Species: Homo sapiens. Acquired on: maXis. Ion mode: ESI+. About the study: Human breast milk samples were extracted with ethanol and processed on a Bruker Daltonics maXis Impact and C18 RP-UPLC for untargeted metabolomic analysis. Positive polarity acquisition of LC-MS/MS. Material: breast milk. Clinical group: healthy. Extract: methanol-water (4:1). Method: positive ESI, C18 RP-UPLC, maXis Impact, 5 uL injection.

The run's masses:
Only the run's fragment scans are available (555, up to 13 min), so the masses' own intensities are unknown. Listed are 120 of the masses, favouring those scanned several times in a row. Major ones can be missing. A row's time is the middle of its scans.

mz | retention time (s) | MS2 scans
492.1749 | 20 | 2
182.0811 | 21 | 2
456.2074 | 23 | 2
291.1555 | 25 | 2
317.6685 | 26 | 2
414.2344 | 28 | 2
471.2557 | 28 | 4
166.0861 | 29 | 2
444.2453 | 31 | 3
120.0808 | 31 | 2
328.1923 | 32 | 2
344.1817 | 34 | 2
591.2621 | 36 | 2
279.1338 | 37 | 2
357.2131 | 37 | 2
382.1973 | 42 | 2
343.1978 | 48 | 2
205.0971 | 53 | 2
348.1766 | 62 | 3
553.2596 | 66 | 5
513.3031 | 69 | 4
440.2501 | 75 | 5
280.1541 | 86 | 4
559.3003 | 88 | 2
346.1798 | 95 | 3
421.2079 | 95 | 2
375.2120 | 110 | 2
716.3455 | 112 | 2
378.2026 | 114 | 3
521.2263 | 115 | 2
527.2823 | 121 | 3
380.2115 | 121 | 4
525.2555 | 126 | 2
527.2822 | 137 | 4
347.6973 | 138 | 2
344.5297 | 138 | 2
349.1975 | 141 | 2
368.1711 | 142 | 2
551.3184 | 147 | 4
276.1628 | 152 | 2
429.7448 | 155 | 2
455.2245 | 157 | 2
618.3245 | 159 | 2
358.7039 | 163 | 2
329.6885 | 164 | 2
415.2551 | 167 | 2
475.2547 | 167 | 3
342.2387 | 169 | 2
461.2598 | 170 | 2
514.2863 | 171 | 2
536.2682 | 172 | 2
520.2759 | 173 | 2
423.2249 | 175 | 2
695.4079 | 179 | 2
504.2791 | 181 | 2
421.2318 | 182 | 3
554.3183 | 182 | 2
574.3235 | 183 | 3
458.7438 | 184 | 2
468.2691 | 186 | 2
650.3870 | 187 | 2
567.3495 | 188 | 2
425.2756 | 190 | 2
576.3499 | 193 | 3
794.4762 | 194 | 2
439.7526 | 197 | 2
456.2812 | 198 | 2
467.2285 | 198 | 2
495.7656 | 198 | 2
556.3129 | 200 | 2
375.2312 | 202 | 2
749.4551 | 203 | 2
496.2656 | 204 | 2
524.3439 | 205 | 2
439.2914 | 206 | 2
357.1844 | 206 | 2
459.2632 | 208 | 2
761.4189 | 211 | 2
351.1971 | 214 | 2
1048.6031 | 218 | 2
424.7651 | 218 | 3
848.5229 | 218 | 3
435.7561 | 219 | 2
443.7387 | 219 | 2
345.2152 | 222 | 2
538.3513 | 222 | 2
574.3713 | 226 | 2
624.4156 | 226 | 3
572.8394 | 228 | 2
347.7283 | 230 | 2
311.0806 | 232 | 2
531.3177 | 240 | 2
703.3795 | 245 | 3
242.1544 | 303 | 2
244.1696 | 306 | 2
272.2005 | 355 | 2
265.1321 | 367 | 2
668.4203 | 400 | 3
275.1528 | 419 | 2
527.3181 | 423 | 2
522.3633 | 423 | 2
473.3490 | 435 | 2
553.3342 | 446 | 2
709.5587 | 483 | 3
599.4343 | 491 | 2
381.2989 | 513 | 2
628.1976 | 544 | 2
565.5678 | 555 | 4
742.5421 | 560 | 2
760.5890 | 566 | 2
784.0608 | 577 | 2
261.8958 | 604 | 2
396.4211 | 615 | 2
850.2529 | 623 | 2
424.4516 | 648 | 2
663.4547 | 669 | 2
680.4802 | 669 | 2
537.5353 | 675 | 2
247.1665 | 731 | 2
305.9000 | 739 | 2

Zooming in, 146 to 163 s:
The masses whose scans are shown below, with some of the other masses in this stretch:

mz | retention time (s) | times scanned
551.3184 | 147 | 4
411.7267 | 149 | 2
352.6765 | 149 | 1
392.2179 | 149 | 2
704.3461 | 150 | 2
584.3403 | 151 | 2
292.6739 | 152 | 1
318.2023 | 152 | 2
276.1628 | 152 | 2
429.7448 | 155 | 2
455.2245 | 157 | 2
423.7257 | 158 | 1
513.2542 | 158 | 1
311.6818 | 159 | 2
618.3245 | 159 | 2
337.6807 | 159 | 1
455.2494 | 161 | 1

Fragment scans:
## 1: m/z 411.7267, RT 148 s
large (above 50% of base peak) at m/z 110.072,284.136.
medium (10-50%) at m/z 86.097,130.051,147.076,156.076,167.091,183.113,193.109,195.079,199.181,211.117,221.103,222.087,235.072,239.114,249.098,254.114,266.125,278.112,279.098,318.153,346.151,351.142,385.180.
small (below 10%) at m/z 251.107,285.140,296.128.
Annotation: Low-mass fragments fit 156.076 C6H10N3O2+, 147.076 C5H11N2O3+, 130.051 C5H8NO3+, 86.097 C5H12N+. Possible markers: 86.097 (leucine or isoleucine immonium).

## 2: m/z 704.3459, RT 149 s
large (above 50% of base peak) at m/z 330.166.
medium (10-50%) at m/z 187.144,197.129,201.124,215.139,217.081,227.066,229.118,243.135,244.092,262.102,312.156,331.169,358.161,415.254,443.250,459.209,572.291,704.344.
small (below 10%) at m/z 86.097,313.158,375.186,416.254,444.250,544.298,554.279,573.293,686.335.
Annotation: Likely formula C29H49N7O13 ([M+H]+, ion C29H50N7O13+).
Annotated peaks:
- 86.097 C5H12N+
- 187.144 C9H19N2O2+
- 197.129 C10H17N2O2+
- 201.124 C9H17N2O3+
- 215.139 C10H19N2O3+
- 217.081 C8H13N2O5+
- 227.066 C9H11N2O5+
- 244.092 C9H14N3O5+
- 686.335 C29H48N7O12+
- 704.344 precursor

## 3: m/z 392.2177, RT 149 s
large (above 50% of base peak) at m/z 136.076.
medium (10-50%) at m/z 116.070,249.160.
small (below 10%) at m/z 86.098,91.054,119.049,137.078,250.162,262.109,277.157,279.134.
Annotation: Likely formula C20H29N3O5 ([M+H]+, ion C20H30N3O5+).
Possible structures for C20H29N3O5 [M+H]+ (probability):
- 0.06 Leu-Tyr-Pro, CC(C)CC(N)C(=O)NC(Cc1ccc(O)cc1)C(=O)N1CCCC1C(=O)O
- 0.04 Ile-Tyr-Pro, CCC(C)C(N)C(=O)NC(Cc1ccc(O)cc1)C(=O)N1CCCC1C(=O)O
- 0.90 none of these
Annotated peaks:
- 116.070 C5H10NO2+
- 136.076 C8H10NO+
- 249.160 C14H21N2O2+
- 279.134 C14H19N2O4+

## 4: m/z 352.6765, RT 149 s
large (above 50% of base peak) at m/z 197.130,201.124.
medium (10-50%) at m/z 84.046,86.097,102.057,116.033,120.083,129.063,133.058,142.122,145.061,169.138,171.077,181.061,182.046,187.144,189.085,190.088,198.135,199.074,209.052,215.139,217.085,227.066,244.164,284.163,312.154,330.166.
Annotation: Low-mass fragments fit 86.097 C5H12N+. Possible markers: 86.097 (leucine or isoleucine immonium).

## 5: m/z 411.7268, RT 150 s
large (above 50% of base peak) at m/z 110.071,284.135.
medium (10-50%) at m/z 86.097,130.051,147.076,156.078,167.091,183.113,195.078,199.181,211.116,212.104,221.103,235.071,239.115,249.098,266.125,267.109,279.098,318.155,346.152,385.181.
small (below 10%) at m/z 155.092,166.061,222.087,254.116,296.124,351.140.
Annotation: Low-mass fragments fit 155.092 C6H11N4O+, 147.076 C5H11N2O3+, 130.051 C5H8NO3+, 86.097 C5H12N+. Possible markers: 86.097 (leucine or isoleucine immonium).

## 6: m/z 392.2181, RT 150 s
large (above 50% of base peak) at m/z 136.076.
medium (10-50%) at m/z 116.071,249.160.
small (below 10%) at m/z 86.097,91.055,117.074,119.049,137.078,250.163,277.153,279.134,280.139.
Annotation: Likely formula C20H29N3O5 ([M+H]+, ion C20H30N3O5+). Class: Carboxylic acids and derivatives.
Possible structures for C20H29N3O5 [M+H]+ (probability):
- 0.06 Leu-Tyr-Pro, CC(C)CC(N)C(=O)NC(Cc1ccc(O)cc1)C(=O)N1CCCC1C(=O)O
- 0.04 Ile-Tyr-Pro, CCC(C)C(N)C(=O)NC(Cc1ccc(O)cc1)C(=O)N1CCCC1C(=O)O
- 0.90 none of these
Annotated peaks:
- 86.097 C5H12N+
- 116.071 C5H10NO2+
- 119.049 C8H7O+
- 136.076 C8H10NO+
- 249.160 C14H21N2O2+
- 279.134 C14H19N2O4+

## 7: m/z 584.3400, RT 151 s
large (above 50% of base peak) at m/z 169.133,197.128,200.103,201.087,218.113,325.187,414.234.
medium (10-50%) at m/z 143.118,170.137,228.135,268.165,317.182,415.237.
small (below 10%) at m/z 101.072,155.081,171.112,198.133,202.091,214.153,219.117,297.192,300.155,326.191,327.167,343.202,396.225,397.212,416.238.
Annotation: Likely formula C26H45N7O8 ([M+H]+, ion C26H46N7O8+).
Annotated peaks:
- 101.072 C4H9N2O+
- 143.118 C7H15N2O+
- 169.133 C9H17N2O+
- 197.128 C10H17N2O2+
- 200.103 C8H14N3O3+
- 201.087 C8H13N2O4+
- 218.113 C8H16N3O4+
- 228.135 C10H18N3O3+
- 268.165 C13H22N3O3+
- 317.182 C13H25N4O5+
- 396.225 C18H30N5O5+
- 397.212 C23H29N2O4+
- 414.234 C18H32N5O6+

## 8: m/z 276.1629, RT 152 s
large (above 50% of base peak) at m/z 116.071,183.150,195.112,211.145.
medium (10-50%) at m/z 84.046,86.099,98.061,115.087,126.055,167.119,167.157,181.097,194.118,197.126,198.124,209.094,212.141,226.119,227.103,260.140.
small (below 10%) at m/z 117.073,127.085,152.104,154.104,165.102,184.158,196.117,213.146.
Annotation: Low-mass fragments fit 116.071 C5H10NO2+, 98.061 C5H8NO+.

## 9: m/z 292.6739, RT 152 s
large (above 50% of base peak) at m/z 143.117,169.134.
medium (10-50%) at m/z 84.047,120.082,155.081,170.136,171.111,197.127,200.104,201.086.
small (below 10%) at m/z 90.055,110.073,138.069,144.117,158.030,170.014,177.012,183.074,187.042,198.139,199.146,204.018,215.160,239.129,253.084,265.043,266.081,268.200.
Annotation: Low-mass fragments fit 90.055 C3H8NO2+.

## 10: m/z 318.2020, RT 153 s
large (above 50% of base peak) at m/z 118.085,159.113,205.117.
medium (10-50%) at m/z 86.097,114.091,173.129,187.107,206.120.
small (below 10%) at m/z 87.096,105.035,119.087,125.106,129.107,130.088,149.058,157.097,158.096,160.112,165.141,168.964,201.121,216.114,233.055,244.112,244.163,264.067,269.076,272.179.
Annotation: Likely formula C14H27N3O5 ([M+H]+, ion C14H28N3O5+).
Possible structures for C14H27N3O5 [M+H]+ (probability):
- 0.14 Leu-Ser-Val, CC(C)CC(N)C(=O)NC(CO)C(=O)NC(C(=O)O)C(C)C
- 0.13 Ile-Ser-Val, CCC(C)C(N)C(=O)NC(CO)C(=O)NC(C(=O)O)C(C)C
- 0.05 Ser-Leu-Val, CC(C)CC(NC(=O)C(N)CO)C(=O)NC(C(=O)O)C(C)C
- 0.68 none of these
Annotated peaks:
- 86.097 C5H12N+
- 114.091 C6H12NO+
- 157.097 C7H13N2O2+
- 158.096 C11H12N+
- 159.113 C7H15N2O2+
- 160.112 C11H14N+
- 173.129 C8H17N2O2+
- 187.107 C8H15N2O3+
- 216.114 C12H14N3O+

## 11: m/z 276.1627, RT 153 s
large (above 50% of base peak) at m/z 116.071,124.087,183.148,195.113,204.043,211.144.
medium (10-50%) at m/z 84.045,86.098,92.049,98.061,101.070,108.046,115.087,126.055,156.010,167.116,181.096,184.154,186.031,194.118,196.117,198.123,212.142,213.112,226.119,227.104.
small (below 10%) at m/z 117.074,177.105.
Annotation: Low-mass fragments fit 116.071 C5H10NO2+.

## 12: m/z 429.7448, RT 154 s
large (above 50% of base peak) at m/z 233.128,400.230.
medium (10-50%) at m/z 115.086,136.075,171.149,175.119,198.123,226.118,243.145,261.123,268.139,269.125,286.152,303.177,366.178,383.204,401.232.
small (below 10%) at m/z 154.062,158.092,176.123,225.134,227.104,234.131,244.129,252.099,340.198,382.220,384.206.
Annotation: Low-mass fragments fit 158.092 C6H12N3O2+, 115.086 C5H11N2O+.

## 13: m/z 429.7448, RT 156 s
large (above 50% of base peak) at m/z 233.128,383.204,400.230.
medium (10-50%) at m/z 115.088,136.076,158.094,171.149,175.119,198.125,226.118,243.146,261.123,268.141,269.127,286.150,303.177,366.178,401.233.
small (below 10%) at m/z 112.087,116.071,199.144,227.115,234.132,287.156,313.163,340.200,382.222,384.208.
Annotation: Low-mass fragments fit 171.149 C9H19N2O+, 136.076 C8H10NO+, 116.071 C5H10NO2+. Possible markers: 136.076 (tyrosine immonium).

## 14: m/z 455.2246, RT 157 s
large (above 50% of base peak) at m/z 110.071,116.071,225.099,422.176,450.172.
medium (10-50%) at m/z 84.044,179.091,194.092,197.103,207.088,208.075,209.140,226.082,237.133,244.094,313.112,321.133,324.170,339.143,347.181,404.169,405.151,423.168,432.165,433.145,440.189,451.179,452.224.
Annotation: Low-mass fragments fit 116.071 C5H10NO2+, 84.044 C4H6NO+. Possible markers: 84.044 (glutamate or glutamine fragment).

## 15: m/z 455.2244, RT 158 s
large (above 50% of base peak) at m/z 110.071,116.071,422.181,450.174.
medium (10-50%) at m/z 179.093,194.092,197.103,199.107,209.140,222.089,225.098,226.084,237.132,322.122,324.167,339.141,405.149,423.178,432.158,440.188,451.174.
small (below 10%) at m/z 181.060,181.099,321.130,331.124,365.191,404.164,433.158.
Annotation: Low-mass fragments fit 116.071 C5H10NO2+, 110.071 C5H8N3+. Possible markers: 110.071 (histidine immonium).

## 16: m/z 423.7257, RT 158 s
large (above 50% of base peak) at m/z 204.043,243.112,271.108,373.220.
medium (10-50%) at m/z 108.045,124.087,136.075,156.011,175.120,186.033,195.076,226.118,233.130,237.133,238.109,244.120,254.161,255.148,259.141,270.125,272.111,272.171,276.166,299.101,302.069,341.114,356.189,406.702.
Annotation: Low-mass fragments fit 124.087 C6H10N3+, 108.045 C6H6NO+.

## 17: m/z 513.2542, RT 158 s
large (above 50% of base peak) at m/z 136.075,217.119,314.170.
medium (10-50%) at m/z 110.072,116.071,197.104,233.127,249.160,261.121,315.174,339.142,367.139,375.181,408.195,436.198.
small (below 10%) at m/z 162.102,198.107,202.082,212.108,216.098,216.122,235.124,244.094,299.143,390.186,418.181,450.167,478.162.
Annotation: Low-mass fragments fit 162.102 C9H12N3+, 116.071 C5H10NO2+.

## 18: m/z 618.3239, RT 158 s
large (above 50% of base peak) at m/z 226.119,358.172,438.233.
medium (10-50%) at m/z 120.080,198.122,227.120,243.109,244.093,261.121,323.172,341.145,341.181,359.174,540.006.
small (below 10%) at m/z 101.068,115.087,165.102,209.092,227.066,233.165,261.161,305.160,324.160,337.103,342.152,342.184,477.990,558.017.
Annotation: Likely formula C29H43N7O8 ([M+H]+, ion C29H44N7O8+). Class: Polypeptides.
Annotated peaks:
- 115.087 C5H11N2O+
- 120.080 C8H10N+
- 198.122 C7H14N6O+•
- 226.119 C10H16N3O3+
- 227.066 C9H11N2O5+
- 233.165 C14H21N2O+
- 243.109 C9H15N4O4+
- 261.161 C15H21N2O2+
- 323.172 C15H23N4O4+
- 341.145 C14H21N4O6+
- 358.172 C14H24N5O6+
- 438.233 C20H32N5O6+

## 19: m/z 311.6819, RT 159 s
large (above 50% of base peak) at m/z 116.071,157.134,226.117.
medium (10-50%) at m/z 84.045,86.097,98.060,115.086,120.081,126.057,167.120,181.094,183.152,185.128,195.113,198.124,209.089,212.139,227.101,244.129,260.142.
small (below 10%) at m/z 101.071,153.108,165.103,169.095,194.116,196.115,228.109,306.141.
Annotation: Low-mass fragments fit 101.071 C4H9N2O+, 98.060 C5H8NO+, 86.097 C5H12N+, 84.045 C4H6NO+. Possible markers: 86.097 (leucine or isoleucine immonium).

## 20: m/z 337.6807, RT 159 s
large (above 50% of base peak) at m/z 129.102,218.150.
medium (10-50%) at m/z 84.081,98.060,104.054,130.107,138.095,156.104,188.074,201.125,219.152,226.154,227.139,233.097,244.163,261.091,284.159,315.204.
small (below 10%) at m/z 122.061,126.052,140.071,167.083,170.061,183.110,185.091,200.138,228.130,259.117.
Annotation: Low-mass fragments fit 129.102 C6H13N2O+, 122.061 C7H8NO+, 84.081 C5H10N+. Possible markers: 84.081 (lysine or pipecolate immonium).

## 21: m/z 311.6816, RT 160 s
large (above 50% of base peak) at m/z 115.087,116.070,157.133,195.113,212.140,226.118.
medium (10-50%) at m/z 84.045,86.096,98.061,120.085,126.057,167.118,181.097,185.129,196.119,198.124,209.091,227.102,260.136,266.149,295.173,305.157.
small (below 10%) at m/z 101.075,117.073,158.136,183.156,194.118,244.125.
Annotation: Low-mass fragments fit 86.096 C5H12N+. Possible markers: 86.096 (leucine or isoleucine immonium).

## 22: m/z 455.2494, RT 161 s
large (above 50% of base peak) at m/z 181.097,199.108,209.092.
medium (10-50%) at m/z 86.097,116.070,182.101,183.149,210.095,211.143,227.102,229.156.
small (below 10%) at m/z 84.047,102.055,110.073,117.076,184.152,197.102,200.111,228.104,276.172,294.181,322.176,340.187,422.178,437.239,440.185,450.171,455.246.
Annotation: Likely formula C21H34N4O7 ([M+H]+, ion C21H35N4O7+). Class: Polypeptides.
Possible structures for C21H34N4O7 [M+H]+ (probability):
- 0.13 CC(C)CC(NC(=O)C1CCCN1C(=O)C(N)CCC(=O)O)C(=O)N1CCCC1C(=O)O (in silico)
- 0.07 CCC(C)C(NC(=O)C1CCCN1C(=O)C(N)CCC(=O)O)C(=O)N1CCCC1C(=O)O (in silico)
- 0.80 none of these
Annotated peaks:
- 86.097 C5H12N+
- 102.055 C4H8NO2+
- 116.070 C5H10NO2+
- 181.097 C9H13N2O2+
- 183.149 C10H19N2O+
- 199.108 C9H15N2O3+
- 209.092 C10H13N2O3+
- 227.102 C10H15N2O4+
- 229.156 C11H21N2O3+
- 294.181 C15H24N3O3+
- 322.176 C16H24N3O4+
- 340.187 C16H26N3O5+
- 455.246 precursor

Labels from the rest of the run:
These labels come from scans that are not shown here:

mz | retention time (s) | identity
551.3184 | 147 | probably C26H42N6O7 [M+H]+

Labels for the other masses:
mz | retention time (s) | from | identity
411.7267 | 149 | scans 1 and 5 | unassigned
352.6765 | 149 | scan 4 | unassigned
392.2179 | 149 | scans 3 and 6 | probably C20H29N3O5 [M+H]+
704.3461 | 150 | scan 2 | probably C29H49N7O13 [M+H]+
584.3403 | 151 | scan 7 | probably C26H45N7O8 [M+H]+
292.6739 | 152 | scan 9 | unassigned
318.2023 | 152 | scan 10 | probably C14H27N3O5 [M+H]+
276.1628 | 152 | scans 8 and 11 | unassigned
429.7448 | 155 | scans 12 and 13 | unassigned
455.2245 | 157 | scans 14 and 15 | unassigned
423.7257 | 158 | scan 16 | unassigned
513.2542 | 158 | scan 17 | unassigned
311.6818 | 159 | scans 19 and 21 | unassigned
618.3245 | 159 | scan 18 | probably C29H43N7O8 [M+H]+
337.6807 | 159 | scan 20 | unassigned
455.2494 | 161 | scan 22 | probably C21H34N4O7 [M+H]+